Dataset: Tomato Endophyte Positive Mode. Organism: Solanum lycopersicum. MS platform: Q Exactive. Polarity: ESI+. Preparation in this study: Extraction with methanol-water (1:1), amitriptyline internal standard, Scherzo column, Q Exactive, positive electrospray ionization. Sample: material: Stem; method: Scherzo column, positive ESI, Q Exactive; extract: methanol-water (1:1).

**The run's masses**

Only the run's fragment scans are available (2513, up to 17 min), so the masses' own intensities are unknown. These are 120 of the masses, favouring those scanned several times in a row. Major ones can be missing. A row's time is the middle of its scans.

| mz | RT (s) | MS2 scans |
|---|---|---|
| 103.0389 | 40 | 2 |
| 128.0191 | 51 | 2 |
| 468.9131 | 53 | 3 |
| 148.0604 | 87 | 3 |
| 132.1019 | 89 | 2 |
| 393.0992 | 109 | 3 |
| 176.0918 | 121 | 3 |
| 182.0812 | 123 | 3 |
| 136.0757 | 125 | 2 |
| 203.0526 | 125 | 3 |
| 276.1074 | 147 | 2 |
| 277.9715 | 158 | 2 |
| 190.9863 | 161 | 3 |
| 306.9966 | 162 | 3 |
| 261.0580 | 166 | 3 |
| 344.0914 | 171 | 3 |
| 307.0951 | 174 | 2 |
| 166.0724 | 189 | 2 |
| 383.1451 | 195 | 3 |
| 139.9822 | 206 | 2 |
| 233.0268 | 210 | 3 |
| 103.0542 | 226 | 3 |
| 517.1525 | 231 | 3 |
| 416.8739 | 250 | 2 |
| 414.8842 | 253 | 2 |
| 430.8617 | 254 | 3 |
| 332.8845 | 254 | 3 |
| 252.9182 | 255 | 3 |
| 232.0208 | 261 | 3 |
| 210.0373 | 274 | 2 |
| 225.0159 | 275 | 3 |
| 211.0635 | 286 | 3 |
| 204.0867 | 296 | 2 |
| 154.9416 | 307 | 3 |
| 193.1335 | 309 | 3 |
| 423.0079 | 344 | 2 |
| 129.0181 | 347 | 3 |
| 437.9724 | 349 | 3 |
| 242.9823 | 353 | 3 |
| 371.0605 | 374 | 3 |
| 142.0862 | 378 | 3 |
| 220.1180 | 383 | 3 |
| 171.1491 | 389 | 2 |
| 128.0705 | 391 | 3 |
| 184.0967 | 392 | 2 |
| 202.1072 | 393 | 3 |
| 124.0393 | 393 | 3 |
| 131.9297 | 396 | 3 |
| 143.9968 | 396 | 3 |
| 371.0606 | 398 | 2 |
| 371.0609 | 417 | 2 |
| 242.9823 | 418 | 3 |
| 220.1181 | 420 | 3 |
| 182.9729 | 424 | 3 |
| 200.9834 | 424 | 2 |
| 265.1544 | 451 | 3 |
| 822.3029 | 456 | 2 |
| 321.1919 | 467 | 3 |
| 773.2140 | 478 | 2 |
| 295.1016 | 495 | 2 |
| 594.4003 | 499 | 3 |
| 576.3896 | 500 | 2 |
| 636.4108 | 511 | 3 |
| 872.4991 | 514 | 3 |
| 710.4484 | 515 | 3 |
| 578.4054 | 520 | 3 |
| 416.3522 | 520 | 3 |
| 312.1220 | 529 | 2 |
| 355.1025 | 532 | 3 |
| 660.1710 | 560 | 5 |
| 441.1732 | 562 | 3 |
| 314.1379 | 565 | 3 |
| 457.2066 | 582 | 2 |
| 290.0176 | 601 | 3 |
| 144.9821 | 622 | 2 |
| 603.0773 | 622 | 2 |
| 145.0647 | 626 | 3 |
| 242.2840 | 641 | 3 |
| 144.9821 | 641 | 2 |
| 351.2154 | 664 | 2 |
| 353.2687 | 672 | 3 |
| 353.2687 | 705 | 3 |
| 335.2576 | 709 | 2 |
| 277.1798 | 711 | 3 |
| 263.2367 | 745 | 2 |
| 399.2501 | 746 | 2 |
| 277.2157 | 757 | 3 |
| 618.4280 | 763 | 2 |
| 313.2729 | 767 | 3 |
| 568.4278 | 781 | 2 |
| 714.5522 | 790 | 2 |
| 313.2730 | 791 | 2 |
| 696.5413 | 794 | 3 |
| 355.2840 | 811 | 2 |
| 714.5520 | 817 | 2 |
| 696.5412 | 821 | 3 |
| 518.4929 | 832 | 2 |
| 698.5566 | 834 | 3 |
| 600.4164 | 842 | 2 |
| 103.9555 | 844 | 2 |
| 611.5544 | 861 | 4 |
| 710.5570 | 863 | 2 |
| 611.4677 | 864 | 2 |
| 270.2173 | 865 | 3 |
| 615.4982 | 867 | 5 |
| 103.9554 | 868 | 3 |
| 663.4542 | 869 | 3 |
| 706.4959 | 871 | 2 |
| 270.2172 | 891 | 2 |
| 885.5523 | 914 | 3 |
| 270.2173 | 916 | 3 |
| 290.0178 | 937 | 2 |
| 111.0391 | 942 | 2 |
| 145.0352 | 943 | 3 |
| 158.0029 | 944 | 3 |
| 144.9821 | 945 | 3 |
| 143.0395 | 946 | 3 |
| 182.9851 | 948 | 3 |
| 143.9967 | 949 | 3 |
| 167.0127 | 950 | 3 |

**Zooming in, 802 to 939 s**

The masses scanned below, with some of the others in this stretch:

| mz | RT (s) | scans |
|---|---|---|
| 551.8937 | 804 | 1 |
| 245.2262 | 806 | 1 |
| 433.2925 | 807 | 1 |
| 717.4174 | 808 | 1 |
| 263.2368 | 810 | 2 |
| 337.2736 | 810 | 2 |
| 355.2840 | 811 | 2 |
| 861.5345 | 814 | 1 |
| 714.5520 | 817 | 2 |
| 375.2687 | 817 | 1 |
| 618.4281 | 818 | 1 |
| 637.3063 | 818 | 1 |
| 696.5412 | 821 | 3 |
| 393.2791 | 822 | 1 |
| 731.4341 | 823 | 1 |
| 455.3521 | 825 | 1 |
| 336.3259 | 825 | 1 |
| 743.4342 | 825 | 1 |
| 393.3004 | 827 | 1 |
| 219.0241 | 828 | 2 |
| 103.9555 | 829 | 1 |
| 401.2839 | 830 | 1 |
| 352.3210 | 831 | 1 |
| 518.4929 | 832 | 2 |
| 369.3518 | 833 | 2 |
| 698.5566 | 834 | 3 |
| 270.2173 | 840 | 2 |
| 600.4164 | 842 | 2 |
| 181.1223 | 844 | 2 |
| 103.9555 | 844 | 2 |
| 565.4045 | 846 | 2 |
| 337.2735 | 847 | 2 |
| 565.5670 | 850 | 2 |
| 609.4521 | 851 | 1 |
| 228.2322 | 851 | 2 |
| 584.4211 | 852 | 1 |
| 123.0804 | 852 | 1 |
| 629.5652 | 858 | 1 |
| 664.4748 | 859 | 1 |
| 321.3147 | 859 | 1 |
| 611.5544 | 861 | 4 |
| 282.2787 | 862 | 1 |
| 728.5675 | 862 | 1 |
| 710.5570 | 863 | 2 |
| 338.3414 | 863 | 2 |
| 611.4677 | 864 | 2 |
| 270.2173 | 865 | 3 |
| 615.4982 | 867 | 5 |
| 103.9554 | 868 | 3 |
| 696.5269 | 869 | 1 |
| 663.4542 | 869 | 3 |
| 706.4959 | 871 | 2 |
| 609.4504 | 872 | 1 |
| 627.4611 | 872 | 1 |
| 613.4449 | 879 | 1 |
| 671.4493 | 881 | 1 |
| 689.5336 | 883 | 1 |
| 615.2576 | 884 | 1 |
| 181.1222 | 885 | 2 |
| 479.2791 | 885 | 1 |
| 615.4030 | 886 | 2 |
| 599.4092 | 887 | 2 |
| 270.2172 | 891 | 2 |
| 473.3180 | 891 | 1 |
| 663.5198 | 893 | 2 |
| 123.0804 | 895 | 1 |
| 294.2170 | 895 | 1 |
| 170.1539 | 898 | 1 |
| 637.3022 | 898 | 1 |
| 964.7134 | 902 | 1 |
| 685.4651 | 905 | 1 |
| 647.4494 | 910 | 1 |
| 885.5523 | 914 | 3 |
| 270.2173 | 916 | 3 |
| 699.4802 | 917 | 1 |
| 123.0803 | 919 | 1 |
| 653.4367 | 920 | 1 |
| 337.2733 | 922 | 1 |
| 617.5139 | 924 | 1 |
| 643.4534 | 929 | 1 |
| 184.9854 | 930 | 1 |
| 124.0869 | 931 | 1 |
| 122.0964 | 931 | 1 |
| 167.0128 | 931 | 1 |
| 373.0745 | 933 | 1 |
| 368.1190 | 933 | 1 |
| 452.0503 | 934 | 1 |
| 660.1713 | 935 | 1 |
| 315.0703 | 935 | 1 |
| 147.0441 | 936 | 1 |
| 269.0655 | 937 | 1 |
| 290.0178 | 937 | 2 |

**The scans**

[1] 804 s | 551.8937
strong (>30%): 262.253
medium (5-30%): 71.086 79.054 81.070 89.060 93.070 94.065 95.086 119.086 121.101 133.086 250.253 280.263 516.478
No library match. No confident formula. By mass alone: 133.086 C6H13O3+, 121.101 C9H13+, 119.086 C9H11+, 95.086 C7H11+, 94.065 C6H8N+, 93.070 C7H9+, 89.060 C4H9O2+, 81.070 C6H9+, 79.054 C6H7+, 71.086 C5H11+.

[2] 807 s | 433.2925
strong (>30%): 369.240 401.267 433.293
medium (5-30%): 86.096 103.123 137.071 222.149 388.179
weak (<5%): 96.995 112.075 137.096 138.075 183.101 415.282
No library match. Candidate ion formulas, none certain: C22H37N6O3+ 0.64. If right, neutral C22H36N6O3, [M+H]+. If C22H37N6O3+: fragment formulas: 401.267 C21H33N6O2+, 369.240 C20H29N6O+, 222.149 C13H20NO2+, 137.071 C7H9N2O+, 103.123 C5H15N2+, 86.096 C5H12N+. Mass differences fit CH4O to 401.267.

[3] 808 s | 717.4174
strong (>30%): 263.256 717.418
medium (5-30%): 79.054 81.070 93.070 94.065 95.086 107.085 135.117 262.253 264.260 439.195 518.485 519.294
Likely formula C38H62O11 ([M+Na]+, ion C38H62NaO11+). A better scan would help confirm this. Confidence 0.70.
Fragment ions:
  m/z 79.054 C6H7+
  m/z 81.070 C6H9+
  m/z 93.070 C7H9+
  m/z 95.086 C7H11+
  m/z 107.085 C8H11+
  m/z 135.117 C10H15+
  m/z 717.418 C38H62NaO11+ precursor

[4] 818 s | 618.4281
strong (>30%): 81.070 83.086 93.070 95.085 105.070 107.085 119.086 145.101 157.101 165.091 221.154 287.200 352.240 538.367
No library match. No confident formula. By mass alone: 157.101 C12H13+, 145.101 C11H13+, 119.086 C9H11+, 107.085 C8H11+, 105.070 C8H9+, 95.085 C7H11+, 93.070 C7H9+, 83.086 C6H11+, 81.070 C6H9+.

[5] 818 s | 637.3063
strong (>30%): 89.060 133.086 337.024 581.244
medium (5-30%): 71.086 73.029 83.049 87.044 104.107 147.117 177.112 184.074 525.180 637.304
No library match. No confident formula. Mass differences fit C4H8 to 581.244. By mass alone: 147.117 C11H15+, 133.086 C6H13O3+, 104.107 C5H14NO+, 89.060 C4H9O2+, 87.044 C4H7O2+, 83.049 C5H7O+, 73.029 C3H5O2+, 71.086 C5H11+.

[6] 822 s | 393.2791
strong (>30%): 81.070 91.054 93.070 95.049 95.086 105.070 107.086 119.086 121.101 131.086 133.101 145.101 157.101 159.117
Likely formula C27H36O2 ([M+H]+, ion C27H37O2+). Confidence 0.75. Likely class: Prenol lipids.
Fragment ions:
  m/z 81.070 C6H9+
  m/z 91.054 C7H7+
  m/z 93.070 C7H9+
  m/z 95.049 C6H7O+
  m/z 95.086 C7H11+
  m/z 105.070 C8H9+
  m/z 107.086 C8H11+
  m/z 119.086 C9H11+
  m/z 121.101 C9H13+
  m/z 131.086 C10H11+
  m/z 133.101 C10H13+
  m/z 145.101 C11H13+
  m/z 157.101 C12H13+
  m/z 159.117 C12H15+
Chance of each structure for C27H36O2 [M+H]+:
  0.37 3-hydroxy-10'-apo-alpha-carotenal, CC(C=CC=O)=CC=CC=C(C)C=CC=C(C)C=CC1C(C)=CC(O)CC1(C)C
  0.63 something else

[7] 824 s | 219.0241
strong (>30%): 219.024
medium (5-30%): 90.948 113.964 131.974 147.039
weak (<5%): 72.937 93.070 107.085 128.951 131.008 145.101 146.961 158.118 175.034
Likely iron adduct ion: FeC6H15N2OS+. Confidence 0.80.

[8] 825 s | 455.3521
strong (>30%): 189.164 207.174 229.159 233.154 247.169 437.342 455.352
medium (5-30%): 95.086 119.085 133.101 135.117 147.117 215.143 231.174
Composition C30H47O3+; not identified further. Confidence 1.00. Likely class: Prenol lipids.
Fragment ions:
  m/z 95.086 C7H11+
  m/z 119.085 C9H11+
  m/z 133.101 C10H13+
  m/z 135.117 C10H15+
  m/z 147.117 C11H15+
  m/z 189.164 C14H21+
  m/z 207.174 C14H23O+
  m/z 215.143 C15H19O+
  m/z 229.159 C16H21O+
  m/z 231.174 C16H23O+
  m/z 233.154 C15H21O2+
  m/z 247.169 C16H23O2+
  m/z 437.342 C30H45O2+ (loss of H2O)
  m/z 455.352 C30H47O3+ precursor

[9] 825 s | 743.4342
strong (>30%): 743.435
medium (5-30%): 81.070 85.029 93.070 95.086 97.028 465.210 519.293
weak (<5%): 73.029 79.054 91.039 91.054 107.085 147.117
Likely formula C40H64O11 ([M+Na]+, ion C40H64NaO11+). Confidence 0.78.
Fragment ions:
  m/z 73.029 C3H5O2+
  m/z 79.054 C6H7+
  m/z 81.070 C6H9+
  m/z 85.029 C4H5O2+
  m/z 91.039 C3H7O3+
  m/z 91.054 C7H7+
  m/z 93.070 C7H9+
  m/z 95.086 C7H11+
  m/z 97.028 C5H5O2+
  m/z 107.085 C8H11+
  m/z 147.117 C11H15+
  m/z 465.210 C22H34NaO9+
  m/z 519.293 C27H44NaO8+
  m/z 743.435 C40H64NaO11+ precursor

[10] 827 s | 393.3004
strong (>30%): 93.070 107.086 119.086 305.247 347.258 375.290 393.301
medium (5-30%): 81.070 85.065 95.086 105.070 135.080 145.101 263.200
Tentative composition C24H41O4+. Confidence 0.86.
Fragment ions:
  m/z 81.070 C6H9+
  m/z 85.065 C5H9O+
  m/z 93.070 C7H9+
  m/z 95.086 C7H11+
  m/z 105.070 C8H9+
  m/z 107.086 C8H11+
  m/z 119.086 C9H11+
  m/z 135.080 C9H11O+
  m/z 145.101 C11H13+
  m/z 263.200 C17H27O2+ (loss of C7H14O2)
  m/z 305.247 C20H33O2+ (loss of C4H8O2)
  m/z 347.258 C22H35O3+ (loss of C2H6O)
  m/z 375.290 C24H39O3+ (loss of H2O)
  m/z 393.301 C24H41O4+ precursor

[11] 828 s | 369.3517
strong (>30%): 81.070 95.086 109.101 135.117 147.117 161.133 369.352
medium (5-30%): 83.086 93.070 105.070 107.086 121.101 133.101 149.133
Composition C27H45+; not identified further. Confidence 1.00. Likely class: Steroids and steroid derivatives.
Fragment ions:
  m/z 81.070 C6H9+
  m/z 83.086 C6H11+
  m/z 93.070 C7H9+
  m/z 95.086 C7H11+
  m/z 105.070 C8H9+
  m/z 107.086 C8H11+
  m/z 109.101 C8H13+
  m/z 121.101 C9H13+
  m/z 133.101 C10H13+
  m/z 135.117 C10H15+
  m/z 147.117 C11H15+
  m/z 149.133 C11H17+
  m/z 161.133 C12H17+
  m/z 369.352 C27H45+ precursor

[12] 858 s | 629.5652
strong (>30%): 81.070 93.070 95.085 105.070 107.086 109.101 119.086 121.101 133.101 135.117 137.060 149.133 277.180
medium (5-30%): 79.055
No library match. No confident formula. By mass alone: 149.133 C11H17+, 135.117 C10H15+, 133.101 C10H13+, 121.101 C9H13+, 119.086 C9H11+, 109.101 C8H13+, 107.086 C8H11+, 105.070 C8H9+, 95.085 C7H11+, 93.070 C7H9+, 81.070 C6H9+, 79.055 C6H7+.

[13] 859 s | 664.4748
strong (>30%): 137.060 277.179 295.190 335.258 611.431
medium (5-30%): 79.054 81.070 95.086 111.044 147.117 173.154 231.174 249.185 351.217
Likely formula C38H62O8 ([M+NH4]+, ion C38H66NO8+). Confidence 0.86.
Fragment ions:
  m/z 79.054 C6H7+
  m/z 81.070 C6H9+
  m/z 95.086 C7H11+
  m/z 111.044 C6H7O2+
  m/z 137.060 C8H9O2+
  m/z 147.117 C11H15+
  m/z 173.154 C10H21O2+
  m/z 231.174 C16H23O+
  m/z 249.185 C16H25O2+
  m/z 277.179 C17H25O3+
  m/z 295.190 C17H27O4+
  m/z 335.258 C21H35O3+
  m/z 351.217 C20H31O5+
  m/z 611.431 C38H59O6+ (loss of 2 H2O + NH3)

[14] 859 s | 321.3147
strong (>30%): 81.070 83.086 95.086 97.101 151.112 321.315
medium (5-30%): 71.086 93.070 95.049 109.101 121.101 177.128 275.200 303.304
Composition C22H41O+; not identified further. Confidence 0.97.
Fragment ions:
  m/z 71.086 C5H11+
  m/z 81.070 C6H9+
  m/z 83.086 C6H11+
  m/z 93.070 C7H9+
  m/z 95.049 C6H7O+
  m/z 95.086 C7H11+
  m/z 97.101 C7H13+
  m/z 109.101 C8H13+
  m/z 121.101 C9H13+
  m/z 151.112 C10H15O+ (loss of C12H26)
  m/z 303.304 C22H39+ (loss of H2O)
  m/z 321.315 C22H41O+ precursor

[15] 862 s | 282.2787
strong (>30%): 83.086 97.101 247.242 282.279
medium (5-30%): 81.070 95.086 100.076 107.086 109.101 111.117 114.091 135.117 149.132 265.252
C18H35NO, seen as [M+H]+: FA 18:1 amide. The chain is known only by its carbons and double bonds. (fatty acid amide).
Fragment ions:
  m/z 81.070 C6H9+
  m/z 83.086 C6H11+ (loss of C12H25NO)
  m/z 95.086 C7H11+ (loss of C11H25NO)
  m/z 97.101 C7H13+ (loss of C11H23NO)
  m/z 100.076 C5H10NO+ (loss of C13H26)
  m/z 107.086 C8H11+
  m/z 109.101 C8H13+ (loss of C10H23NO)
  m/z 111.117 C8H15+ (loss of C10H21NO)
  m/z 114.091 C6H12NO+ (loss of C12H24)
  m/z 135.117 C10H15+
  m/z 149.132 C11H17+
  m/z 247.242 C18H31+ (loss of H2O + NH3)
  m/z 265.252 C18H33O+ (loss of NH3)
  m/z 282.279 C18H36NO+ precursor

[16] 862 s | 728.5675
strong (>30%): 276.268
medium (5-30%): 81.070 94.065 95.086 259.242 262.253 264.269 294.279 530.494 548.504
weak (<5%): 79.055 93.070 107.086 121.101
[M+H]+ of HexCer 35:2;O3, C41H77NO9. Confidence 0.92.
Fragment ions:
  m/z 79.055 C6H7+
  m/z 81.070 C6H9+
  m/z 93.070 C7H9+
  m/z 94.065 C6H8N+
  m/z 95.086 C7H11+
  m/z 107.086 C8H11+
  m/z 121.101 C9H13+
  m/z 259.242 C19H31+
  m/z 262.253 C18H32N+
  m/z 264.269 C18H34N+
  m/z 276.268 C19H34N+
  m/z 294.279 C19H36NO+
  m/z 530.494 C35H64NO2+ (loss of C6H14O7)
  m/z 548.504 C35H66NO3+ (loss of C6H12O6)

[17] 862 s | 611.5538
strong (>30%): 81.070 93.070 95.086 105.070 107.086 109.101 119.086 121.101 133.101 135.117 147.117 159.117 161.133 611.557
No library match. Candidate ion formulas, none certain: C45H71+ 0.60. If C45H71+: peaks explained: 161.133 C12H17+, 159.117 C12H15+, 147.117 C11H15+, 135.117 C10H15+, 133.101 C10H13+, 121.101 C9H13+, 119.086 C9H11+, 109.101 C8H13+, 107.086 C8H11+, 105.070 C8H9+, 95.086 C7H11+, 93.070 C7H9+, 81.070 C6H9+.

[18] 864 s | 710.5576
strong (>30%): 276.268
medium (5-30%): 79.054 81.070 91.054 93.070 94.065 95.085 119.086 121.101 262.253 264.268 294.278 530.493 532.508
Composition C41H76NO8+; not identified further. Confidence 0.95. Likely class: Sphingolipids.
Fragment ions:
  m/z 79.054 C6H7+
  m/z 81.070 C6H9+
  m/z 91.054 C7H7+
  m/z 93.070 C7H9+
  m/z 94.065 C6H8N+
  m/z 95.085 C7H11+
  m/z 119.086 C9H11+
  m/z 121.101 C9H13+
  m/z 262.253 C18H32N+
  m/z 264.268 C18H34N+
  m/z 276.268 C19H34N+
  m/z 294.278 C19H36NO+
  m/z 530.493 C35H64NO2+ (loss of C6H12O6)
  m/z 532.508 C35H66NO2+ (loss of C6H10O6)

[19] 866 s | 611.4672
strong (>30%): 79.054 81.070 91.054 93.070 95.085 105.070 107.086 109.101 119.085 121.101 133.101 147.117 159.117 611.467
Composition C39H63O5+; not identified further. Confidence 0.99.
Fragment ions:
  m/z 79.054 C6H7+
  m/z 81.070 C6H9+
  m/z 91.054 C7H7+
  m/z 93.070 C7H9+
  m/z 95.085 C7H11+
  m/z 105.070 C8H9+
  m/z 107.086 C8H11+
  m/z 109.101 C8H13+
  m/z 119.085 C9H11+
  m/z 121.101 C9H13+
  m/z 133.101 C10H13+
  m/z 147.117 C11H15+
  m/z 159.117 C12H15+
  m/z 611.467 C39H63O5+ precursor

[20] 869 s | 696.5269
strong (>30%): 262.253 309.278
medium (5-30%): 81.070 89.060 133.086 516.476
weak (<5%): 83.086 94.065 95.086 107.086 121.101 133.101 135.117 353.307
Tentative composition C36H74NO11+. A better scan would help confirm this. Confidence 0.55.
Fragment ions:
  m/z 81.070 C6H9+
  m/z 83.086 C6H11+
  m/z 89.060 C4H9O2+
  m/z 133.086 C6H13O3+
  m/z 262.253 C18H32N+
  m/z 309.278 C20H37O2+
  m/z 516.476 C34H62NO2+

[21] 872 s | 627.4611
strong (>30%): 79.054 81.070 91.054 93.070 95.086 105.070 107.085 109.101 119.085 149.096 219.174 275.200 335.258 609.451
Tentative composition C39H63O6+. Confidence 0.76.
Fragment ions:
  m/z 79.054 C6H7+
  m/z 81.070 C6H9+
  m/z 91.054 C7H7+
  m/z 93.070 C7H9+
  m/z 95.086 C7H11+
  m/z 105.070 C8H9+
  m/z 107.085 C8H11+
  m/z 109.101 C8H13+
  m/z 119.085 C9H11+
  m/z 149.096 C10H13O+
  m/z 219.174 C15H23O+
  m/z 275.200 C18H27O2+
  m/z 335.258 C21H35O3+
  m/z 609.451 C39H61O5+ (loss of H2O)

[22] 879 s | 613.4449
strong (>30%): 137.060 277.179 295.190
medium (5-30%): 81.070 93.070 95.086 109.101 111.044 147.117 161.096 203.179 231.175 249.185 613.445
Tentative composition C38H61O6+. Confidence 0.69.
Fragment ions:
  m/z 81.070 C6H9+
  m/z 93.070 C7H9+
  m/z 95.086 C7H11+
  m/z 109.101 C8H13+
  m/z 111.044 C6H7O2+
  m/z 137.060 C8H9O2+
  m/z 147.117 C11H15+
  m/z 161.096 C11H13O+
  m/z 203.179 C15H23+
  m/z 231.175 C16H23O+
  m/z 249.185 C16H25O2+
  m/z 277.179 C17H25O3+
  m/z 295.190 C17H27O4+
  m/z 613.445 C38H61O6+ precursor

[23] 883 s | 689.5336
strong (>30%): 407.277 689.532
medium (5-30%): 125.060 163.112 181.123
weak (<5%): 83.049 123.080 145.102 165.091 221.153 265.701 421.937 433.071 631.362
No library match. No confident formula. By mass alone: 163.112 C11H15O+, 125.060 C7H9O2+.

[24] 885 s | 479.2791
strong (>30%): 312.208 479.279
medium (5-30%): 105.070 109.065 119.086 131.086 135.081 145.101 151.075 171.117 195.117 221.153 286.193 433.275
Composition C30H39O5+; not identified further. Confidence 0.98.
Fragment ions:
  m/z 105.070 C8H9+
  m/z 109.065 C7H9O+
  m/z 119.086 C9H11+
  m/z 131.086 C10H11+
  m/z 135.081 C9H11O+
  m/z 145.101 C11H13+
  m/z 151.075 C9H11O2+
  m/z 171.117 C13H15+
  m/z 195.117 C15H15+
  m/z 221.153 C14H21O2+
  m/z 286.193 C19H26O2+•
  m/z 312.208 C21H28O2+•
  m/z 433.275 C29H37O3+ (loss of CH2O2)
  m/z 479.279 C30H39O5+ precursor

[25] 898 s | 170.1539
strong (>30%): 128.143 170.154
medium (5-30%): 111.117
Likely formula C10H19NO ([M+H]+, ion C10H20NO+). Confidence 0.92.
Fragment ions:
  m/z 111.117 C8H15+ (loss of C2H5NO)
  m/z 128.143 C8H18N+ (loss of C2H2O)
  m/z 170.154 C10H20NO+ precursor

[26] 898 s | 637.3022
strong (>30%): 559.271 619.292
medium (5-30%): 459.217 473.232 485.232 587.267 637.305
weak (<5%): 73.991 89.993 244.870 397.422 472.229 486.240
Likely formula C37H40N4O6 ([M+H]+, ion C37H41N4O6+). Confidence 0.95. Likely class: Tetrapyrroles and derivatives.
Fragment ions:
  m/z 559.271 C35H35N4O3+ (loss of C2H6O3)
  m/z 587.267 C36H35N4O4+
  m/z 619.292 C37H39N4O5+ (loss of H2O)
  m/z 637.305 C37H41N4O6+ precursor

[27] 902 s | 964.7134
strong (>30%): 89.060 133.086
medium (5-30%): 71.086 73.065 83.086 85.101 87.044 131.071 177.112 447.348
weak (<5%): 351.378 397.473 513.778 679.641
Likely formula C48H98O17 ([M+NH4]+, ion C48H102NO17+). Confidence 0.93.
Fragment ions:
  m/z 71.086 C5H11+
  m/z 73.065 C4H9O+
  m/z 83.086 C6H11+
  m/z 85.101 C6H13+
  m/z 87.044 C4H7O2+
  m/z 89.060 C4H9O2+
  m/z 131.071 C6H11O3+
  m/z 133.086 C6H13O3+
  m/z 177.112 C8H17O4+
  m/z 447.348 C28H47O4+

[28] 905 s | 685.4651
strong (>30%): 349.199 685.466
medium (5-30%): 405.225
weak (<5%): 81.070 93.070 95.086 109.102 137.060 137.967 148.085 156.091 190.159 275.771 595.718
Tentative composition C39H66NaO8+. Confidence 0.65.
Fragment ions:
  m/z 95.086 C7H11+
  m/z 137.060 C8H9O2+
  m/z 349.199 C18H30NaO5+
  m/z 685.466 C39H66NaO8+ precursor
Chance of each structure for C39H66O8 [M+Na]+:
  0.05 CCCCCC=CCC=CCCCCCCCC(=O)OCC(O)COC(=O)CC=CCC1C(O)CC(O)C1C=CC(O)CCCCC (in silico)
  0.04 CCCCCC=CCC=CCCCCCCCC(=O)OC(CO)COC(=O)CC=CCC1C(O)CC(O)C1C=CC(O)CCCCC (in silico)
  0.03 CCCCCC=CCC=CCCCCCCCC(=O)OCC(CO)OC(=O)CC=CCC1C(O)CC(O)C1C=CC(O)CCCCC (in silico)
  0.88 something else

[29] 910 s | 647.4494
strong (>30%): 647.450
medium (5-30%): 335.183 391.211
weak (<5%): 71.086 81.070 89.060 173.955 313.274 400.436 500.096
Likely formula C36H64O8 ([M+Na]+, ion C36H64NaO8+). Confidence 0.77.
Fragment ions:
  m/z 81.070 C6H9+
  m/z 313.274 C19H37O3+
  m/z 335.183 C17H28NaO5+
  m/z 647.450 C36H64NaO8+ precursor

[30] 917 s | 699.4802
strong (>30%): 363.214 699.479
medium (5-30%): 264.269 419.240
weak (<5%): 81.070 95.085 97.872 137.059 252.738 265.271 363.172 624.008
Tentative composition C40H68NaO8+. Confidence 0.73.
Fragment ions:
  m/z 81.070 C6H9+
  m/z 95.085 C7H11+
  m/z 363.214 C19H32NaO5+
  m/z 419.240 C22H36NaO6+
  m/z 699.479 C40H68NaO8+ precursor

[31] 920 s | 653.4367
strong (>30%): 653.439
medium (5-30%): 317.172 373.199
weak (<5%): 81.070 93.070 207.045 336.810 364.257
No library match. Candidate ion formulas, none certain: C35H61N2O9+ 0.29. By mass alone: 93.070 C7H9+, 81.070 C6H9+.

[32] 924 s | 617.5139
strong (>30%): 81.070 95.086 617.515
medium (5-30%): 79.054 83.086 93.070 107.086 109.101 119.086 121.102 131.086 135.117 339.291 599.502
Tentative composition C39H69O5+. Confidence 0.70.
Fragment ions:
  m/z 79.054 C6H7+
  m/z 81.070 C6H9+
  m/z 83.086 C6H11+
  m/z 93.070 C7H9+
  m/z 95.086 C7H11+
  m/z 107.086 C8H11+
  m/z 109.101 C8H13+
  m/z 119.086 C9H11+
  m/z 121.102 C9H13+
  m/z 131.086 C10H11+
  m/z 135.117 C10H15+
  m/z 599.502 C39H67O4+ (loss of H2O)
  m/z 617.515 C39H69O5+ precursor

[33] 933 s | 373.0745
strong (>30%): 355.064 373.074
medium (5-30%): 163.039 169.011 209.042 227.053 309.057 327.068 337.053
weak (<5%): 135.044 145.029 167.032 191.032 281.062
Likely formula C13H18O11 ([M+Na]+, ion C13H18NaO11+). Confidence 0.96. Likely class: Carboxylic acids and derivatives.
Fragment ions:
  m/z 135.044 C8H7O2+
  m/z 145.029 C9H5O2+
  m/z 163.039 C9H7O3+
  m/z 169.011 C5H6NaO5+
  m/z 209.042 C8H10NaO5+ (loss of C5H8O6)
  m/z 227.053 C8H12NaO6+ (loss of C5H6O5)
  m/z 309.057 C12H14NaO8+ (loss of CH2O2 + H2O)
  m/z 327.068 C12H16NaO9+ (loss of CH2O2)
  m/z 355.064 C13H16NaO10+ (loss of H2O)
  m/z 373.074 C13H18NaO11+ precursor

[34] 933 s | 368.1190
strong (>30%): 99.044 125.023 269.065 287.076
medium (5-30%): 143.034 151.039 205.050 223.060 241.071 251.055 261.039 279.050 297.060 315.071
Appears at about the same time as scan 33, and the two masses fit one molecule, C13H18O11, as [M+Na]+ there and [M+NH4]+ here. That would make the ion C13H22NO11+.
Fragment ions:
  m/z 99.044 C5H7O2+
  m/z 125.023 C6H5O3+
  m/z 143.034 C6H7O4+
  m/z 151.039 C8H7O3+
  m/z 205.050 C11H9O4+
  m/z 223.060 C11H11O5+
  m/z 241.071 C11H13O6+
  m/z 251.055 C12H11O6+
  m/z 269.065 C12H13O7+
  m/z 279.050 C13H11O7+
  m/z 287.076 C12H15O8+
  m/z 297.060 C13H13O8+
  m/z 315.071 C13H15O9+ (loss of 2 H2O + NH3)

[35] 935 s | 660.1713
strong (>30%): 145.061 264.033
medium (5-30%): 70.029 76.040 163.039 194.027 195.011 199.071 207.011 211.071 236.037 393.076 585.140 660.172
Likely formula C26H33N3O15S ([M+H]+, ion C26H34N3O15S+). Confidence 0.88. Likely class: Carboxylic acids and derivatives.
Fragment ions:
  m/z 70.029 C3H4NO+
  m/z 76.040 C2H6NO2+
  m/z 145.061 C5H9N2O3+
  m/z 163.039 C9H7O3+
  m/z 194.027 C9H8NO2S+
  m/z 195.011 C9H7O3S+
  m/z 199.071 C8H11N2O4+
  m/z 207.011 C10H7O3S+
  m/z 211.071 C9H11N2O4+
  m/z 236.037 C11H10NO3S+
  m/z 264.033 C12H10NO4S+
  m/z 393.076 C17H17N2O7S+
  m/z 585.140 C24H29N2O13S+ (loss of C2H5NO2)
  m/z 660.172 C26H34N3O15S+ precursor

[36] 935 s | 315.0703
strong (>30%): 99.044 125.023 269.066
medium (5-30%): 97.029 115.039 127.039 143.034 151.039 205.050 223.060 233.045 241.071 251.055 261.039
Formula only (level 4): ion C13H15O9+; adduct uncertain.
Fragment ions:
  m/z 97.029 C5H5O2+
  m/z 99.044 C5H7O2+
  m/z 115.039 C5H7O3+
  m/z 125.023 C6H5O3+ (loss of C7H10O6)
  m/z 127.039 C6H7O3+ (loss of C7H8O6)
  m/z 143.034 C6H7O4+ (loss of C7H8O5)
  m/z 151.039 C8H7O3+ (loss of C5H8O6)
  m/z 205.050 C11H9O4+ (loss of C2H6O5)
  m/z 223.060 C11H11O5+ (loss of C2H4O4)
  m/z 233.045 C12H9O5+
  m/z 241.071 C11H13O6+ (loss of C2H2O3)
  m/z 251.055 C12H11O6+ (loss of CH2O2 + H2O)
  m/z 261.039 C13H9O6+ (loss of 3 H2O)
  m/z 269.066 C12H13O7+ (loss of CH2O2)

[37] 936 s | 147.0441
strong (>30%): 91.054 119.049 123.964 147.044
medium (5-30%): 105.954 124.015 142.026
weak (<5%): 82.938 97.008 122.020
Composition C9H7O2+; not identified further. Confidence 1.00.
Fragment ions:
  m/z 91.054 C7H7+ (loss of C2O2)
  m/z 119.049 C8H7O+ (loss of CO)
  m/z 147.044 C9H7O2+ precursor

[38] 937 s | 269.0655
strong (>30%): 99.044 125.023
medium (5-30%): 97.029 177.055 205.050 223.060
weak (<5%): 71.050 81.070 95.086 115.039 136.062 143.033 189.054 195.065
Tentative composition C12H13O7+. Confidence 0.82.
Fragment ions:
  m/z 97.029 C5H5O2+ (loss of C7H8O5)
  m/z 99.044 C5H7O2+ (loss of C7H6O5)
  m/z 125.023 C6H5O3+ (loss of C6H8O4)
  m/z 177.055 C10H9O3+ (loss of C2H4O4)
  m/z 205.050 C11H9O4+ (loss of CH2O2 + H2O)
  m/z 223.060 C11H11O5+ (loss of CH2O2)

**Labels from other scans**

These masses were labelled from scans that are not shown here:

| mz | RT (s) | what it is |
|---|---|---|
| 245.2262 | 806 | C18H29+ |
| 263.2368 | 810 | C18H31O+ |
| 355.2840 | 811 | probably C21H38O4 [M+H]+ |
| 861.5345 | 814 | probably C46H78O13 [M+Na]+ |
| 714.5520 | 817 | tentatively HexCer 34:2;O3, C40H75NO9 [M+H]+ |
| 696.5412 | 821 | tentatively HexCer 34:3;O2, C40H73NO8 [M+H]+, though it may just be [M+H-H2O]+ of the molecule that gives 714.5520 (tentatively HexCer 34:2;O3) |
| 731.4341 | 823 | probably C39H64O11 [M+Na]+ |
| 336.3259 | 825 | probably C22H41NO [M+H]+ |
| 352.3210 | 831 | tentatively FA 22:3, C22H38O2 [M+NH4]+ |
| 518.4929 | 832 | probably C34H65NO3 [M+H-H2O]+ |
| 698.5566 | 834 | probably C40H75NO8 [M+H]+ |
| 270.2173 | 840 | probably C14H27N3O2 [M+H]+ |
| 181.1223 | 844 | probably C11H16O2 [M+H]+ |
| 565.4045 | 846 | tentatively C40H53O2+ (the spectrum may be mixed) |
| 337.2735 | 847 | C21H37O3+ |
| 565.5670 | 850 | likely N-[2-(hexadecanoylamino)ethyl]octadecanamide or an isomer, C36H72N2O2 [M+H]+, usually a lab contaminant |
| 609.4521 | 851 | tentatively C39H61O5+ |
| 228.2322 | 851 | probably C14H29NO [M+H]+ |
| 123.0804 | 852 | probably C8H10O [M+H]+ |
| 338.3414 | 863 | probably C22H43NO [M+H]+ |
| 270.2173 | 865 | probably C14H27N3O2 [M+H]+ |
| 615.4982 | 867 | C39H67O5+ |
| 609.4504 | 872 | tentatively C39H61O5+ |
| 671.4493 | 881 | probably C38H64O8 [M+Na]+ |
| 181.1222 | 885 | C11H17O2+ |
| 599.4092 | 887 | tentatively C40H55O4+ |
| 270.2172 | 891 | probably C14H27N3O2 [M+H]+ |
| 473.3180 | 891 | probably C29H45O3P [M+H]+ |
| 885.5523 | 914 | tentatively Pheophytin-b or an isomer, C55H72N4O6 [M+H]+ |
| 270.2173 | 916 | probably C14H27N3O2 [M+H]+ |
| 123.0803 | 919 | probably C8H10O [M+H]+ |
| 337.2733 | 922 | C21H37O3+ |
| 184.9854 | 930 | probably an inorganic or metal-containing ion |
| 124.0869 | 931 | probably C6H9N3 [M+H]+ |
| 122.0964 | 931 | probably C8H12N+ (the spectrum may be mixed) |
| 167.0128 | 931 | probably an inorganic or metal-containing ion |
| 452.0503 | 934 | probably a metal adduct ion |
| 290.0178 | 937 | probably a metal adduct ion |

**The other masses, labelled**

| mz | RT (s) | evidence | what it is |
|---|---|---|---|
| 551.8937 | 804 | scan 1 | unassigned |
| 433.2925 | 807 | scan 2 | unassigned |
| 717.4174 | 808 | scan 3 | probably C38H62O11 [M+Na]+ |
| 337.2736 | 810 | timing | probably [M+H-H2O]+ of the molecule that gives 355.2840 (C21H38O4) |
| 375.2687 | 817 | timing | probably [M+H-H2O]+ of the molecule that gives 393.2791 (C27H36O2) |
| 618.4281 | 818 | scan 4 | unassigned |
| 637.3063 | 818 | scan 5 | unassigned |
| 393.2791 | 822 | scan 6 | probably C27H36O2 [M+H]+ |
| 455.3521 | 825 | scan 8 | C30H47O3+ |
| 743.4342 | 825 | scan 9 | probably C40H64O11 [M+Na]+ |
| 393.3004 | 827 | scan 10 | tentatively C24H41O4+ |
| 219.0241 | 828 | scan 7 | probably an iron adduct ion |
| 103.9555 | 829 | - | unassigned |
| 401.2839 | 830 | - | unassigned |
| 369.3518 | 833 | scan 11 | C27H45+ |
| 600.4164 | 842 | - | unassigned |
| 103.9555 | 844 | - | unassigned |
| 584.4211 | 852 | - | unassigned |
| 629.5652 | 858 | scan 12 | unassigned |
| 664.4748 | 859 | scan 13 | probably C38H62O8 [M+NH4]+ |
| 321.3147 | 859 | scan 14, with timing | probably [M+H-NH3]+ of the molecule that gives 338.3414 (C22H43NO) |
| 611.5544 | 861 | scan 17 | unassigned |
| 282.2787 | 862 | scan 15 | putatively FA 18:1 amide, C18H35NO [M+H]+, usually a lab contaminant |
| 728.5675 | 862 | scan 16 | HexCer 35:2;O3, C41H77NO9 [M+H]+ |
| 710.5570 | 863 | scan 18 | C41H76NO8+ |
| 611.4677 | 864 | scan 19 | C39H63O5+ |
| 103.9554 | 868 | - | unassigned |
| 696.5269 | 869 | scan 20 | tentatively C36H74NO11+ |
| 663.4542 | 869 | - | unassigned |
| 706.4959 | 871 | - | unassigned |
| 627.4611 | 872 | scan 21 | tentatively C39H63O6+ |
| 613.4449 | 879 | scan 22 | tentatively C38H61O6+ |
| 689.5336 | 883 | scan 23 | unassigned |
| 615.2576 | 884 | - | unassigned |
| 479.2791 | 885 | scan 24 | C30H39O5+ |
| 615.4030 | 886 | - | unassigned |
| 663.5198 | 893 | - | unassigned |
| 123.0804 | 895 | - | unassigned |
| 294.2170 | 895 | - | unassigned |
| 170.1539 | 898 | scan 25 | probably C10H19NO [M+H]+ |
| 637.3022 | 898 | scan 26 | probably C37H40N4O6 [M+H]+ |
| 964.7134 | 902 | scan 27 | probably C48H98O17 [M+NH4]+ |
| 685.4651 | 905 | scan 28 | tentatively C39H66NaO8+ |
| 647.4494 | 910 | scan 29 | probably C36H64O8 [M+Na]+ |
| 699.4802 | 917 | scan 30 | tentatively C40H68NaO8+ |
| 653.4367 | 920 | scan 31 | unassigned |
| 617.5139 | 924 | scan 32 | tentatively C39H69O5+ |
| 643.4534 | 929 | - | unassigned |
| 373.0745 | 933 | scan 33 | probably C13H18O11 [M+Na]+ |
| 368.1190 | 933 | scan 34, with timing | probably [M+NH4]+ of the molecule that gives 373.0745 (C13H18O11) |
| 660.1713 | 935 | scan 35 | probably C26H33N3O15S [M+H]+ |
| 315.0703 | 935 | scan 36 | C13H15O9+ |
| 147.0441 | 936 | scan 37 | C9H7O2+ |
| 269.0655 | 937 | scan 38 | tentatively C12H13O7+ |

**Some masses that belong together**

- At 811 s, 2 masses probably come from one molecule, C21H38O4: 355.2840 [M+H]+ and 337.2736 [M+H-H2O]+.
- At 822 s, 2 masses probably come from one molecule, C27H36O2: 393.2791 [M+H]+ and 375.2687 [M+H-H2O]+.
- At 863 s, 2 masses probably come from one molecule, C22H43NO: 338.3414 [M+H]+ and 321.3147 [M+H-NH3]+.
- At 933 s, 2 masses probably come from one molecule, C13H18O11: 373.0745 [M+Na]+ and 368.1190 [M+NH4]+.